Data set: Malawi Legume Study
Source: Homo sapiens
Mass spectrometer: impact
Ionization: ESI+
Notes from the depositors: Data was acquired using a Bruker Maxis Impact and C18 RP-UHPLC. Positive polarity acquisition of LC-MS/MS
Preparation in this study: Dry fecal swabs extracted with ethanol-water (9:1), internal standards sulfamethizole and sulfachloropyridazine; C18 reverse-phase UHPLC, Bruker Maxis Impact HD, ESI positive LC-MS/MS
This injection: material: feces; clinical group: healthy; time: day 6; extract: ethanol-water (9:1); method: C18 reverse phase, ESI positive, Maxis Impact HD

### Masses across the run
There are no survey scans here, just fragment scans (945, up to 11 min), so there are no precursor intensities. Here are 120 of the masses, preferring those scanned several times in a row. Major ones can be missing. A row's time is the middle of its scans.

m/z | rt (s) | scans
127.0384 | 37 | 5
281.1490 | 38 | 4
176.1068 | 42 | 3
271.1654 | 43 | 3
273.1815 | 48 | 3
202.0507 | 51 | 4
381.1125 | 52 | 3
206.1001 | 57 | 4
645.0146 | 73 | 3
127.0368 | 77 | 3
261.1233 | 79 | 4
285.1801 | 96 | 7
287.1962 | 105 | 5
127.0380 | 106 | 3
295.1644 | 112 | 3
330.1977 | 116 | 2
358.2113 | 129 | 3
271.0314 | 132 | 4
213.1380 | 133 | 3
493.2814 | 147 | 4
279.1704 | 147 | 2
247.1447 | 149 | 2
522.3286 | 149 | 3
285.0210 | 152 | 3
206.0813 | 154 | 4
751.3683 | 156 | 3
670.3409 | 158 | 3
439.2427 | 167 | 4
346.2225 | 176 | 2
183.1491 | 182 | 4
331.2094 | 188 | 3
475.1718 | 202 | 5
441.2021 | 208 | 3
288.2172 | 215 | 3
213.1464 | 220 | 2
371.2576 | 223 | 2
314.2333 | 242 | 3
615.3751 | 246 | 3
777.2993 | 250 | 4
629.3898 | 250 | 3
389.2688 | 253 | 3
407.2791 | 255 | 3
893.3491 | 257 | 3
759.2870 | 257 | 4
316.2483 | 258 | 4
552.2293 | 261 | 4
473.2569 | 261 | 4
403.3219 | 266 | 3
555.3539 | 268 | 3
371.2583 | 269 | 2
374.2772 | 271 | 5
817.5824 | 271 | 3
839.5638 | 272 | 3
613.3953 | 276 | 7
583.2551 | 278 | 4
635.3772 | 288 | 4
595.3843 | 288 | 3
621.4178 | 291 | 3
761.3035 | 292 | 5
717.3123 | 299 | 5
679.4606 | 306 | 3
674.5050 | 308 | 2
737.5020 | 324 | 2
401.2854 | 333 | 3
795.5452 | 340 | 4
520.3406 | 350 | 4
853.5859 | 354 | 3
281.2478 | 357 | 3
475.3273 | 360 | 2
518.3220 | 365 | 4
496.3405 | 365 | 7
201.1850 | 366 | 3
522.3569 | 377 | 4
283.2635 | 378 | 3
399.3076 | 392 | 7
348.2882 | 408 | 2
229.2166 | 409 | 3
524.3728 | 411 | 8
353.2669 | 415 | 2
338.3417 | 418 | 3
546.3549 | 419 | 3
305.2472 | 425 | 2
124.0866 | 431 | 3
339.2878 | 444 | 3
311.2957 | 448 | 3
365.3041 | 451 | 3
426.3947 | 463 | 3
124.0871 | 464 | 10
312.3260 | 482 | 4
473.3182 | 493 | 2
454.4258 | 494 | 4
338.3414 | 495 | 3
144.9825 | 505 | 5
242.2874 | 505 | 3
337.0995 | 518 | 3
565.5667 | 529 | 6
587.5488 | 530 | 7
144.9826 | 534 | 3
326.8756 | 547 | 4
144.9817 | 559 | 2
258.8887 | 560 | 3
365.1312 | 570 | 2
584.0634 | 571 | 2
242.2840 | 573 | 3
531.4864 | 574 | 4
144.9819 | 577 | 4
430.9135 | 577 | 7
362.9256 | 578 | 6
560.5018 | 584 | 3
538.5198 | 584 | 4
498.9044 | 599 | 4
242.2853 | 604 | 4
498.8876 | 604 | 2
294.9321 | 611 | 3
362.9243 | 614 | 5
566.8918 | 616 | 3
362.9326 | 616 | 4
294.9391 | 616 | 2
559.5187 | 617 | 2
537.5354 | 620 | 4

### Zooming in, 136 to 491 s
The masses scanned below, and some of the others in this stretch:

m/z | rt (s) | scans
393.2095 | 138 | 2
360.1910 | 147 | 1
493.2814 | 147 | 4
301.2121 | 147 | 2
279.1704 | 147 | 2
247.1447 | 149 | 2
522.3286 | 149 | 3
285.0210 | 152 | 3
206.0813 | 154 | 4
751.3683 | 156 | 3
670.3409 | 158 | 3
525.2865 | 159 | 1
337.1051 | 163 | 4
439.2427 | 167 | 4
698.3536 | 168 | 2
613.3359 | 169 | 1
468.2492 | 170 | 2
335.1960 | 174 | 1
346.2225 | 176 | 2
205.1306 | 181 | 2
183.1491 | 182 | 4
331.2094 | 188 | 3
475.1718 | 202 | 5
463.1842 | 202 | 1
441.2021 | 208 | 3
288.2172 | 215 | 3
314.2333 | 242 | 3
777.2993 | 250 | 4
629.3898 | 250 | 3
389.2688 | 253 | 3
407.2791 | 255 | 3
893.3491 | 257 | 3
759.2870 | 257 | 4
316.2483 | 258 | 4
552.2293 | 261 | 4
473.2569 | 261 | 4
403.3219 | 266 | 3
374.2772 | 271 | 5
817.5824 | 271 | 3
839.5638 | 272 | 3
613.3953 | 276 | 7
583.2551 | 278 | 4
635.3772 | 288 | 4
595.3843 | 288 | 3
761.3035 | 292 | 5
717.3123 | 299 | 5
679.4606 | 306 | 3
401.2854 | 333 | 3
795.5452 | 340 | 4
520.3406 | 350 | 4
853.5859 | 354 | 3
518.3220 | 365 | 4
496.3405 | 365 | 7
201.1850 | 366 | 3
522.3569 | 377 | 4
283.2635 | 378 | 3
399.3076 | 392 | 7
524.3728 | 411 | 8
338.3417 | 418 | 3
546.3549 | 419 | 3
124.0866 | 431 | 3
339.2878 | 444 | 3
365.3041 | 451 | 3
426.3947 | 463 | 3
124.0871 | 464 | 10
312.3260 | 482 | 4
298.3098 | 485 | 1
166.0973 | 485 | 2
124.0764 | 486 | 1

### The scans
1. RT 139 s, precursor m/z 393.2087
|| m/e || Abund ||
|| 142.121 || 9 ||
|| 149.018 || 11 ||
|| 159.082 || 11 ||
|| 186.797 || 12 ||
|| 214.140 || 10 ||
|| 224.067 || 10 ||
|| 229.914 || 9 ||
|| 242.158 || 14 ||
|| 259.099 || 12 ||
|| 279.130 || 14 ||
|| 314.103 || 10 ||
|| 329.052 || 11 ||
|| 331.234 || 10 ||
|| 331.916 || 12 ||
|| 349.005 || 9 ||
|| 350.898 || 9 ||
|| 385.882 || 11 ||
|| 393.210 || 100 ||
Ion formula probably C16H34NaO9+. Another ion of the same compound would help confirm this.

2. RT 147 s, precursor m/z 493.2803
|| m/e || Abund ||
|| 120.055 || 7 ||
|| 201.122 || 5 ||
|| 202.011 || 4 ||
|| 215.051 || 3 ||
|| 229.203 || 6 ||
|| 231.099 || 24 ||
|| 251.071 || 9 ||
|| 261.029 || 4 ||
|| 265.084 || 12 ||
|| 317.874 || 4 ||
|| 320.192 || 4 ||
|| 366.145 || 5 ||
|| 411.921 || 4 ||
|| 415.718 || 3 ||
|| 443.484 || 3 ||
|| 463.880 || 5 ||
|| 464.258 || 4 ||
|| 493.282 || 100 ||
[M+H]+ of C28H36N4O4; a weak lead is O=C1C2c3cc(ccc3OC2c2ccc(O)cc2)C2CC(O)=NCCCN1CCCCNCCCN2 or something close to it. This scan alone may not settle the call. Confidence 0.51.
Fragment ions:
  120.055: C6H6N3+
  201.122: C9H17N2O3+
  251.071: C16H11O3+
  265.084: C17H13O3+
  366.145: C20H20N3O4+
  493.282: C28H37N4O4+ precursor
Candidates for C28H36N4O4 [M+H]+, with the chance of each:
  O=C1C2c3cc(ccc3OC2c2ccc(O)cc2)C2CC(O)=NCCCN1CCCCNCCCN2, p=0.34
  O=C1CC2NCCCNCCCCN(CCCN1)C(=O)C1c3c(cccc32)OC1c1ccc(O)cc1, p=0.10
  O=C1CC2NCCCNCCCCN(CCCN1)C(=O)C=Cc1ccc(O)c(c1)Oc1ccc2cc1, p=0.05
  none of these, p=0.51

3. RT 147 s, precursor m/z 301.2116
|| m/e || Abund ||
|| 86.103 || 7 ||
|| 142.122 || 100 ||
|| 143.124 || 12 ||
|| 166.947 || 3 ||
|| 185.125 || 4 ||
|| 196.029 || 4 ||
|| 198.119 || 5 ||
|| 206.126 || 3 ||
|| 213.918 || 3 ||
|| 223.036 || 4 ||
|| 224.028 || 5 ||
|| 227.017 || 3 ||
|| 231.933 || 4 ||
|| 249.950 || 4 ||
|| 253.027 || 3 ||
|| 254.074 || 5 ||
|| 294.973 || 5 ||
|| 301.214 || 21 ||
Ion C15H29N2O4+, likely [M+H]+ of C15H28N2O4; structure open. This scan alone may not settle the call. Confidence 0.77.
Fragment ions:
  142.122: C8H16NO+
  301.214: C15H29N2O4+ precursor

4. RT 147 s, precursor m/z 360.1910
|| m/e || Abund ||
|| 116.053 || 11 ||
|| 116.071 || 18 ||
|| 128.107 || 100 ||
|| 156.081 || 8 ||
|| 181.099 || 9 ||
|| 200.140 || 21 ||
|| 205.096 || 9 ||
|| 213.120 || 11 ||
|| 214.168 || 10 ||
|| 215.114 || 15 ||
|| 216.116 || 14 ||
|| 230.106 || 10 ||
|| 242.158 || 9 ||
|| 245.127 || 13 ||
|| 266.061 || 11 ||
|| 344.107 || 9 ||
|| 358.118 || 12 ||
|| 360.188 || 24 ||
Ion formula probably C19H26N3O4+. This scan alone may not settle the call. Confidence 0.74.
Fragment ions:
  116.071: C5H10NO2+
  128.107: C7H14NO+
  156.081: C11H10N+
  181.099: C14H13+
  205.096: C11H13N2O2+
  245.127: C14H17N2O2+
  360.188: C19H26N3O4+ precursor
Candidates for C19H25N3O4 [M+H]+, with the chance of each:
  Phe-Pro-Pro, NC(Cc1ccccc1)C(=O)N1CCCC1C(=O)N1CCCC1C(=O)O, p=0.25
  Pro-Phe-Pro, O=C(NC(Cc1ccccc1)C(=O)N1CCCC1C(=O)O)C1CCCN1, p=0.06
  none of these, p=0.69

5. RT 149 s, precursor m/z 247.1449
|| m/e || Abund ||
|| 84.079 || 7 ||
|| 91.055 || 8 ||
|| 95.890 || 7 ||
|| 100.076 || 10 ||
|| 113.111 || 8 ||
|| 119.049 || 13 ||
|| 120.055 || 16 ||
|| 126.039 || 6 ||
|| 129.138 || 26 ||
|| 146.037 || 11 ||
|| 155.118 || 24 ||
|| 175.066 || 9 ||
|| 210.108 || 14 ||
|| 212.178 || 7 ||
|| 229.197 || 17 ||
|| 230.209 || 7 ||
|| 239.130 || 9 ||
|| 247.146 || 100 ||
Small ions: 100.076 C5H10NO+, 91.055 C7H7+, 84.079 C5H10N+. Possible markers: 91.055 (benzyl or tropylium), 84.079 (lysine or pipecolate immonium).

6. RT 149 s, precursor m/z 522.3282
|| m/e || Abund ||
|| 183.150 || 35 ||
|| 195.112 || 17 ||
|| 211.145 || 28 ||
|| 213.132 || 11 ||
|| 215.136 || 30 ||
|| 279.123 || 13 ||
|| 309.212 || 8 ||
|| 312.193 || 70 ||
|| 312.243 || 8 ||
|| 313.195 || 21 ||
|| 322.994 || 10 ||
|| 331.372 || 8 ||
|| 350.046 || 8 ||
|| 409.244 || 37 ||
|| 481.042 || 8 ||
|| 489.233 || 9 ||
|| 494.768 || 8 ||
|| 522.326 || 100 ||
Ion C26H44N5O6+, likely [M+H]+ of C26H43N5O6; structure open. Confidence 0.91. Class: Polypeptides. This scan alone may not settle the call.
Fragment ions:
  183.150: C10H19N2O+
  195.112: C10H15N2O2+
  213.132: C9H17N4O2+
  309.212: C12H29N4O5+
  312.243: C20H30N3+
  522.326: C26H44N5O6+ precursor
Candidates for C26H43N5O6 [M+H]+, with the chance of each:
  CCC(C)C(N)C(=O)N1CCCC1C(=O)N1CCCC1C(=O)N1CCCC1C(=O)NC(C(=O)O)C(C)C (in silico), p=0.08
  CC(C)CC(N)C(=O)N1CCCC1C(=O)N1CCCC1C(=O)N1CCCC1C(=O)NC(C(=O)O)C(C)C (in silico), p=0.07
  none of these, p=0.85

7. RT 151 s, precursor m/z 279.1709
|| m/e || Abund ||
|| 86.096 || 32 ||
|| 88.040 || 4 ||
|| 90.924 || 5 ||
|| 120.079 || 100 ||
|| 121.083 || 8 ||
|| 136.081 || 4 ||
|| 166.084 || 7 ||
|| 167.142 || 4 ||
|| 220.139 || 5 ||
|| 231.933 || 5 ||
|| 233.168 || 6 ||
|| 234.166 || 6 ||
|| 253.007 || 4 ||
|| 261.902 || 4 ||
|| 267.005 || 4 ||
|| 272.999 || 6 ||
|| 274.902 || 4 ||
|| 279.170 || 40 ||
Ion C15H23N2O3+, likely [M+H]+ of C15H22N2O3; structure open. Confidence 0.90. Class: Carboxylic acids and derivatives. This scan alone may not settle the call.
Fragment ions:
  86.096: C5H12N+
  88.040: C3H6NO2+
  120.079: C8H10N+
  279.170: C15H23N2O3+ precursor
Candidates for C15H22N2O3 [M+H]+, with the chance of each:
  H-Leu-Phe-OH, CC(C)CC(N)C(=O)NC(Cc1ccccc1)C(=O)O, p=0.19
  H-Ile-Phe, CCC(C)C(N)C(=O)NC(Cc1ccccc1)C(=O)O, p=0.05
  none of these, p=0.76

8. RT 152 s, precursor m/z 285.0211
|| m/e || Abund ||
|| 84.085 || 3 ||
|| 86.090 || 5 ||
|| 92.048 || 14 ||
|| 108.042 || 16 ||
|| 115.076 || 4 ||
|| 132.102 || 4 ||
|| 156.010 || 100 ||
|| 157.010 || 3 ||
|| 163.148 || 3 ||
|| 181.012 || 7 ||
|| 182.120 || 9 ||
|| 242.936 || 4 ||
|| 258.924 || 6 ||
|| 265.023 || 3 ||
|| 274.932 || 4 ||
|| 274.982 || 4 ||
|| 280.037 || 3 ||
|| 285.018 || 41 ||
Tentatively Sulfachloropyridazine, Nc1ccc(S(=O)(=O)Nc2ccc(Cl)nn2)cc1 (C10H9ClN4O2S, [M+H]+). Confidence 0.53. Class: Benzene and substituted derivatives. This scan alone may not settle the call.
Fragment ions:
  92.048: C6H6N+
  156.010: C6H6NO2S+
  285.018: C10H10ClN4O2S+ precursor
Candidates for C10H9ClN4O2S [M+H]+, with the chance of each:
  Sulfachloropyridazine, Nc1ccc(S(=O)(=O)Nc2ccc(Cl)nn2)cc1, p=0.53
  Sulfaclozine, Nc1ccc(S(=O)(=O)Nc2cncc(Cl)n2)cc1, p=0.33
  sulfachlorpyrazine, Nc1ccc(S(=O)(=O)Nc2cnc(Cl)cn2)cc1, p=0.03
  none of these, p=0.11

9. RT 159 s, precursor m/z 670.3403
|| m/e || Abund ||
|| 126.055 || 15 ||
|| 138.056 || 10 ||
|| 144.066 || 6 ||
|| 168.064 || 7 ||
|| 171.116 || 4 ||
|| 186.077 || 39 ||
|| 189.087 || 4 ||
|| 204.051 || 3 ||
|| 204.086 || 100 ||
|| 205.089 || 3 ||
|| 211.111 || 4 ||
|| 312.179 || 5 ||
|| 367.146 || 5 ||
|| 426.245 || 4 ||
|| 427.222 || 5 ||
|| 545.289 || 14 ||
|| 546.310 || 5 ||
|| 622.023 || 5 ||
Small ions: 144.066 C6H10NO3+, 138.056 C7H8NO2+, 126.055 C6H8NO2+.

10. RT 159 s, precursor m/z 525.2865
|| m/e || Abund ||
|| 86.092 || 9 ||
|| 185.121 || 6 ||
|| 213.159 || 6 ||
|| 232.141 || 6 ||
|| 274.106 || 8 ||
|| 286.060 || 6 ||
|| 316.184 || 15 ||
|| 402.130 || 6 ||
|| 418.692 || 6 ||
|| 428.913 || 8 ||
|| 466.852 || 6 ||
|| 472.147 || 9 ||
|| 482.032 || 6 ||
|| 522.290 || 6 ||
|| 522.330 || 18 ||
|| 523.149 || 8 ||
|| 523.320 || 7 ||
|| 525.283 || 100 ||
Ion formula probably C22H46NaO12+. Another ion of the same compound would help confirm this.

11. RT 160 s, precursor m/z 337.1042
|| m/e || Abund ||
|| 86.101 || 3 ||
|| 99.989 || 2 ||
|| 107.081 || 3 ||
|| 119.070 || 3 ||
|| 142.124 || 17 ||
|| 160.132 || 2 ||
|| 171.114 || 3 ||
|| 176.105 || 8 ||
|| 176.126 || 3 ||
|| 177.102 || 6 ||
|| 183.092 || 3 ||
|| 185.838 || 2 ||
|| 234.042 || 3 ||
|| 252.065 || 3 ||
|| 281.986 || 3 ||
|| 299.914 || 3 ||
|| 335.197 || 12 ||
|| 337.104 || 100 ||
Composition C18H18NaO5+; not identified further. Another ion of the same compound would help confirm this.

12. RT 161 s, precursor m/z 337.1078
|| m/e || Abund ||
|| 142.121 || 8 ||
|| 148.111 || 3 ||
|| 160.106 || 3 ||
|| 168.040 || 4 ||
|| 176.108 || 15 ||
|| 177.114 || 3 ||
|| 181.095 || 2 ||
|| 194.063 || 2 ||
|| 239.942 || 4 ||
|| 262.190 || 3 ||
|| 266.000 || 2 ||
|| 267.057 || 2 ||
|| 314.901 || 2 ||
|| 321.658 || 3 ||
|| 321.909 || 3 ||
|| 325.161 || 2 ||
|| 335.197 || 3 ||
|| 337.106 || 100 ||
Ion formula probably C18H18NaO5+. Another ion of the same compound would help confirm this.

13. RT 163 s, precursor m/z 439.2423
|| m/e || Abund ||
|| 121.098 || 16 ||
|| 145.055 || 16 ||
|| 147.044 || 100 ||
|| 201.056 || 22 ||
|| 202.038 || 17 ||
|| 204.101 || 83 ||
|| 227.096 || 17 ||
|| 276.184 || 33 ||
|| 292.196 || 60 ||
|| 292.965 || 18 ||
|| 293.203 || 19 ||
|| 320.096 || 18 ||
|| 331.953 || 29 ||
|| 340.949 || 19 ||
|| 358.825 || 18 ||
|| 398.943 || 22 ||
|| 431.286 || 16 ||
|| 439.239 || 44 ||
Formula candidates: C26H35N2O2S+ 0.08.

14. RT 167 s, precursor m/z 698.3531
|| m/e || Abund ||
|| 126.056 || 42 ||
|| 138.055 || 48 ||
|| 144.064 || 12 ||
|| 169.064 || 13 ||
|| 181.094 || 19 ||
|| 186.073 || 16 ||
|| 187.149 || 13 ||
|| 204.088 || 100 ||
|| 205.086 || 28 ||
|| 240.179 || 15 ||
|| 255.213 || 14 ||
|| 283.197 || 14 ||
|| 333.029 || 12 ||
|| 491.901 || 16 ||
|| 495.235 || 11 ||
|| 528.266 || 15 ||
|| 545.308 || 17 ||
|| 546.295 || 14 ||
Ion formula probably C38H52NO11+.

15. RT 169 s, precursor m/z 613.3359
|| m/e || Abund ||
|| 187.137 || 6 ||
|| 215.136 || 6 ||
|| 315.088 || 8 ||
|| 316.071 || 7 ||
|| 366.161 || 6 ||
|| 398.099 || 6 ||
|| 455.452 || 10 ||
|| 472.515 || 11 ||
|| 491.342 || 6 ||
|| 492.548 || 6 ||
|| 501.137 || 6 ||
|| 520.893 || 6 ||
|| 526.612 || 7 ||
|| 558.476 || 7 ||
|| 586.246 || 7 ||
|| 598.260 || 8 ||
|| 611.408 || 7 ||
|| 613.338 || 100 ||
Ion formula probably C26H54NaO14+. Another ion of the same compound would help confirm this.

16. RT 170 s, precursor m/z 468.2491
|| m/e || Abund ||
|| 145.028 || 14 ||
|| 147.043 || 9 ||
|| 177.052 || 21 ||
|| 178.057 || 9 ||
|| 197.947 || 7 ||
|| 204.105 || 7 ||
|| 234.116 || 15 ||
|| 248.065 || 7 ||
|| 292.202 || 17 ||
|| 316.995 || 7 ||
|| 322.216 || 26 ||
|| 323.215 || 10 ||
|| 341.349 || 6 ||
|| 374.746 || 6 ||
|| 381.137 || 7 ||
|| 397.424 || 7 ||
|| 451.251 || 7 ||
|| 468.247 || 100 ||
Ion C26H34N3O5+, likely [M+H]+ of C26H33N3O5; structure open.

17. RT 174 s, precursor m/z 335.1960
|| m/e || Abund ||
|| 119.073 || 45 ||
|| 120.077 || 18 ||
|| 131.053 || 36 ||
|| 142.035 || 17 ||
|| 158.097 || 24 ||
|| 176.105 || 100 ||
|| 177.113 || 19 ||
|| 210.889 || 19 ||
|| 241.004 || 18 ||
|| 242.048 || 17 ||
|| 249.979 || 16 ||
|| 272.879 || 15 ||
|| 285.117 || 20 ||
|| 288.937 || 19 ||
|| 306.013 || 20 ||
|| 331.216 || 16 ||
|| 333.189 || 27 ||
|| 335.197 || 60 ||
Ion formula probably C18H27N2O4+. This scan alone may not settle the call. Much of the strong signal is not assigned to this ion.

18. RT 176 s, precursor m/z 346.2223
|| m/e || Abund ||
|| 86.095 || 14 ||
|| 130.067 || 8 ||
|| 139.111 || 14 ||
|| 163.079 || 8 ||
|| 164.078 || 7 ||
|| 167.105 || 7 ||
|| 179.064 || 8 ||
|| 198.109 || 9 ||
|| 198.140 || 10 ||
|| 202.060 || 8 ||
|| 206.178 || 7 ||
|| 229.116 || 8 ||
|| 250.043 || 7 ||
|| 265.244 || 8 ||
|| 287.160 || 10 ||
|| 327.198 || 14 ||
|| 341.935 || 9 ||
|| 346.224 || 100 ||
Composition C17H32NO6+; not identified further. This scan alone may not settle the call.

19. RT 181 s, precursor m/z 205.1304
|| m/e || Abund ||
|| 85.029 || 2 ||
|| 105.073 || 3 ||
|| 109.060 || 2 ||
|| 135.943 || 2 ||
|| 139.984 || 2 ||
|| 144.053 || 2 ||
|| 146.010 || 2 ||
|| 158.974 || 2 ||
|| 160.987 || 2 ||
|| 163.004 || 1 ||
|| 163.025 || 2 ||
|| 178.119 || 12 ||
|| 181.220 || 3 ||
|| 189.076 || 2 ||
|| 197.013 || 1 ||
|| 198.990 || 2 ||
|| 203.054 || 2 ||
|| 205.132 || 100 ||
Composition C10H18N2NaO+; not identified further. This scan alone may not settle the call.

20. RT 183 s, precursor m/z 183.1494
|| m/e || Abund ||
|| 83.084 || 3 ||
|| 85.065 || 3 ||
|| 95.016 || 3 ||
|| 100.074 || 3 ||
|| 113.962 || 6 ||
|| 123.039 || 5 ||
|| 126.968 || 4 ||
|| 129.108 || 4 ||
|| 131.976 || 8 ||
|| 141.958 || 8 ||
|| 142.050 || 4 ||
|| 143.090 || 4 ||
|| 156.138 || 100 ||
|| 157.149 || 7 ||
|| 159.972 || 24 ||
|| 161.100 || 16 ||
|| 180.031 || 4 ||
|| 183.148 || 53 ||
Ion C10H19N2O+, likely [M+H]+ of C10H18N2O; structure open. Confidence 0.77.
Fragment ions:
  156.138: C9H18NO+ (HCN lost)
  183.148: C10H19N2O+ precursor

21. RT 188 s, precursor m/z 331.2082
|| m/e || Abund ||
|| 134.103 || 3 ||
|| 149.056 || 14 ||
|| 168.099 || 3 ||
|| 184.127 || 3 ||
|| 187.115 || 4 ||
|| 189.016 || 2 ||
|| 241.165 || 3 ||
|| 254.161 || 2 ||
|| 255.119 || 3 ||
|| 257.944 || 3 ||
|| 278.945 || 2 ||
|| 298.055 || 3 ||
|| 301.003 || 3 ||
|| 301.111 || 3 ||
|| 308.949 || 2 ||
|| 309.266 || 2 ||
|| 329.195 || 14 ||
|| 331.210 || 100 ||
No annotation.

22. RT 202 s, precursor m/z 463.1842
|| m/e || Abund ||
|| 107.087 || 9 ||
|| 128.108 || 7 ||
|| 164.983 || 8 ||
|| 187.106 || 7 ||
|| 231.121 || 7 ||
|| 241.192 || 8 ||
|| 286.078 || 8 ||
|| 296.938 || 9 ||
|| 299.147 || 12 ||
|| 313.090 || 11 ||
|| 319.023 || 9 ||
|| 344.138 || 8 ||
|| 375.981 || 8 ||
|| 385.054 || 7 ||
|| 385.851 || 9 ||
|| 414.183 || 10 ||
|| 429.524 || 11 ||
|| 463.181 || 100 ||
Ion formula probably C24H28N2NaO6+. This scan alone may not settle the call.

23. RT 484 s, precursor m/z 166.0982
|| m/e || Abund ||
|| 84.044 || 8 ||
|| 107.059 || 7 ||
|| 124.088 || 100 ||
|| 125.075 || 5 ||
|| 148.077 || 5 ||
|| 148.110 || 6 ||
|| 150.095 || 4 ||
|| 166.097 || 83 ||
Ion C8H12N3O+, likely [M+H]+ of C8H11N3O; structure open.

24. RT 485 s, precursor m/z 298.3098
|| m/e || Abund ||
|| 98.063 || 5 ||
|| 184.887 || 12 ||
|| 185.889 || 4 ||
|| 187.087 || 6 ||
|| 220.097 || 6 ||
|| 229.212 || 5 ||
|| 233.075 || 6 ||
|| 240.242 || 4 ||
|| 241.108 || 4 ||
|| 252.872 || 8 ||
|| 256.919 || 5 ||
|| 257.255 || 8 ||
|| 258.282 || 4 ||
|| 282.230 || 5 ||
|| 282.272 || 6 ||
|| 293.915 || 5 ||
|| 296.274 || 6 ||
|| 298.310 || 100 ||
Ion formula probably C19H40NO+. This scan alone may not settle the call.

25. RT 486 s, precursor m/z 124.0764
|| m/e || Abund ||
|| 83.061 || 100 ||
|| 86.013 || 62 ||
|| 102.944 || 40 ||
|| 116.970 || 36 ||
Ion formula probably C7H10NO+.

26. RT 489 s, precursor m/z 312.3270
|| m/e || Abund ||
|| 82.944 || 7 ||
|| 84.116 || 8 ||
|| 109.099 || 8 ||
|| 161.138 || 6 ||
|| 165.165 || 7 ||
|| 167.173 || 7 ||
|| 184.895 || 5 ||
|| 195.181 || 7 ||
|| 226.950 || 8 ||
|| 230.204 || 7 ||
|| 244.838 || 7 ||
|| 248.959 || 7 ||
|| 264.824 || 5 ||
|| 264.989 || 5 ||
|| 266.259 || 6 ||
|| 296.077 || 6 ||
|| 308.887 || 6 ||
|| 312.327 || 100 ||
Ion formula probably C20H42NO+. This scan alone may not settle the call.

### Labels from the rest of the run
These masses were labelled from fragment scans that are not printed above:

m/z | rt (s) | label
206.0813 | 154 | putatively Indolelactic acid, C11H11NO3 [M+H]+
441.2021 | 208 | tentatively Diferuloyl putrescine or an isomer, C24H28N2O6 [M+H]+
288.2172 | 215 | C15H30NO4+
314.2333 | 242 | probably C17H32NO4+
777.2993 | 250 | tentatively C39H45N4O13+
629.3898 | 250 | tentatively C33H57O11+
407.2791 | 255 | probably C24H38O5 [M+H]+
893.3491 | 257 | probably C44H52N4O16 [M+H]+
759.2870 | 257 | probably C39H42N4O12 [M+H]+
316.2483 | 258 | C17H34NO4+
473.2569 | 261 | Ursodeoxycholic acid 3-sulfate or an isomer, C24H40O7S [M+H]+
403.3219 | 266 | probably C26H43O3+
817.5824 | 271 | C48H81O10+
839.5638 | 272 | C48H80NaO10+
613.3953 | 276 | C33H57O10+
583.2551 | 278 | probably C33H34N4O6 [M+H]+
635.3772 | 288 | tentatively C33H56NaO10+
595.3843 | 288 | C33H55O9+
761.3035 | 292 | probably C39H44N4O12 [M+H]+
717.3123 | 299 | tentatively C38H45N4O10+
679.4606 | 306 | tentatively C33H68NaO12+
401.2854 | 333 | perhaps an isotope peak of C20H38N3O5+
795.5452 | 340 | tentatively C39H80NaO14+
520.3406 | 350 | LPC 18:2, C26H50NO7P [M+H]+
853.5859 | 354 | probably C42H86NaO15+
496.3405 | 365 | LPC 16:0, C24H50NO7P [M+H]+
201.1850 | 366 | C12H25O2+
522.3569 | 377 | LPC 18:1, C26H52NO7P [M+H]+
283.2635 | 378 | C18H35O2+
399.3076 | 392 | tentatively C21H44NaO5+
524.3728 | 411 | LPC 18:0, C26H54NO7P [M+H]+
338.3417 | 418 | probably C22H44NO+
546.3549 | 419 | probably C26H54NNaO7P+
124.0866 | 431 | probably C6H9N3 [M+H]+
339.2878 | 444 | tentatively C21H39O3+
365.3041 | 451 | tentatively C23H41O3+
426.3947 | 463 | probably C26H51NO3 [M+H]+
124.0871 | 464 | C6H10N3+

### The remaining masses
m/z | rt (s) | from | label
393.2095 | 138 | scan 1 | tentatively C16H34NaO9+
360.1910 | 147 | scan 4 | tentatively C19H26N3O4+
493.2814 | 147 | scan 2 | tentatively O=C1C2c3cc(ccc3OC2c2ccc(O)cc2)C2CC(O)=NCCCN1CCCCNCCCN2 or an isomer, C28H36N4O4 [M+H]+
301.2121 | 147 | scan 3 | probably C15H28N2O4 [M+H]+
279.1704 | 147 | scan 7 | probably C15H22N2O3 [M+H]+
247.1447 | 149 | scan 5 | unknown
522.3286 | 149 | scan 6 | probably C26H43N5O6 [M+H]+
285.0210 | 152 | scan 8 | tentatively Sulfachloropyridazine, C10H9ClN4O2S [M+H]+, often an added standard
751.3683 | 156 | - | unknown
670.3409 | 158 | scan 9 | unknown
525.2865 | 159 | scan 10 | tentatively C22H46NaO12+
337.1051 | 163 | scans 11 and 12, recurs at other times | probably C18H18NaO5+ (perhaps background, or a peak's tail)
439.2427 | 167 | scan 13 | unknown
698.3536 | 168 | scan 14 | tentatively C38H52NO11+
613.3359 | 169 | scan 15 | tentatively C26H54NaO14+
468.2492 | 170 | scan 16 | probably C26H33N3O5 [M+H]+
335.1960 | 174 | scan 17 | tentatively C18H27N2O4+ (the spectrum may be mixed)
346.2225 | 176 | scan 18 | probably C17H32NO6+
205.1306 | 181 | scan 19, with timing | probably [M+Na]+ of the molecule that gives 183.1491 (C10H18N2O)
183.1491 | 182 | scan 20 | probably C10H18N2O [M+H]+
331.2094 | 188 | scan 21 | unknown
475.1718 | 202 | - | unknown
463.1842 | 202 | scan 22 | tentatively C24H28N2NaO6+
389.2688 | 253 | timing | probably [M+H-H2O]+ of the molecule that gives 407.2791 (C24H38O5)
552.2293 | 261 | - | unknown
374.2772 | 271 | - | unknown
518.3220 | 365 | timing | probably [M+Na]+ of the molecule that gives 496.3405 (LPC 16:0)
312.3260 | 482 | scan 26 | tentatively C20H42NO+
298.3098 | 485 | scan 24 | tentatively C19H40NO+
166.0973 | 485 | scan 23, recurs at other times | probably C8H11N3O [M+H]+ (perhaps background, or a peak's tail)
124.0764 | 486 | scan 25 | tentatively C7H10NO+

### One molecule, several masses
- At 182 s, 2 masses probably come from one molecule, C10H18N2O: 183.1491 [M+H]+ and 205.1306 [M+Na]+.
- At 255 s, 2 masses probably come from one molecule, C24H38O5: 407.2791 [M+H]+ and 389.2688 [M+H-H2O]+.
- At 365 s, 2 masses probably come from one molecule, LPC 16:0 (C24H50NO7P): 496.3405 [M+H]+ and 518.3220 [M+Na]+.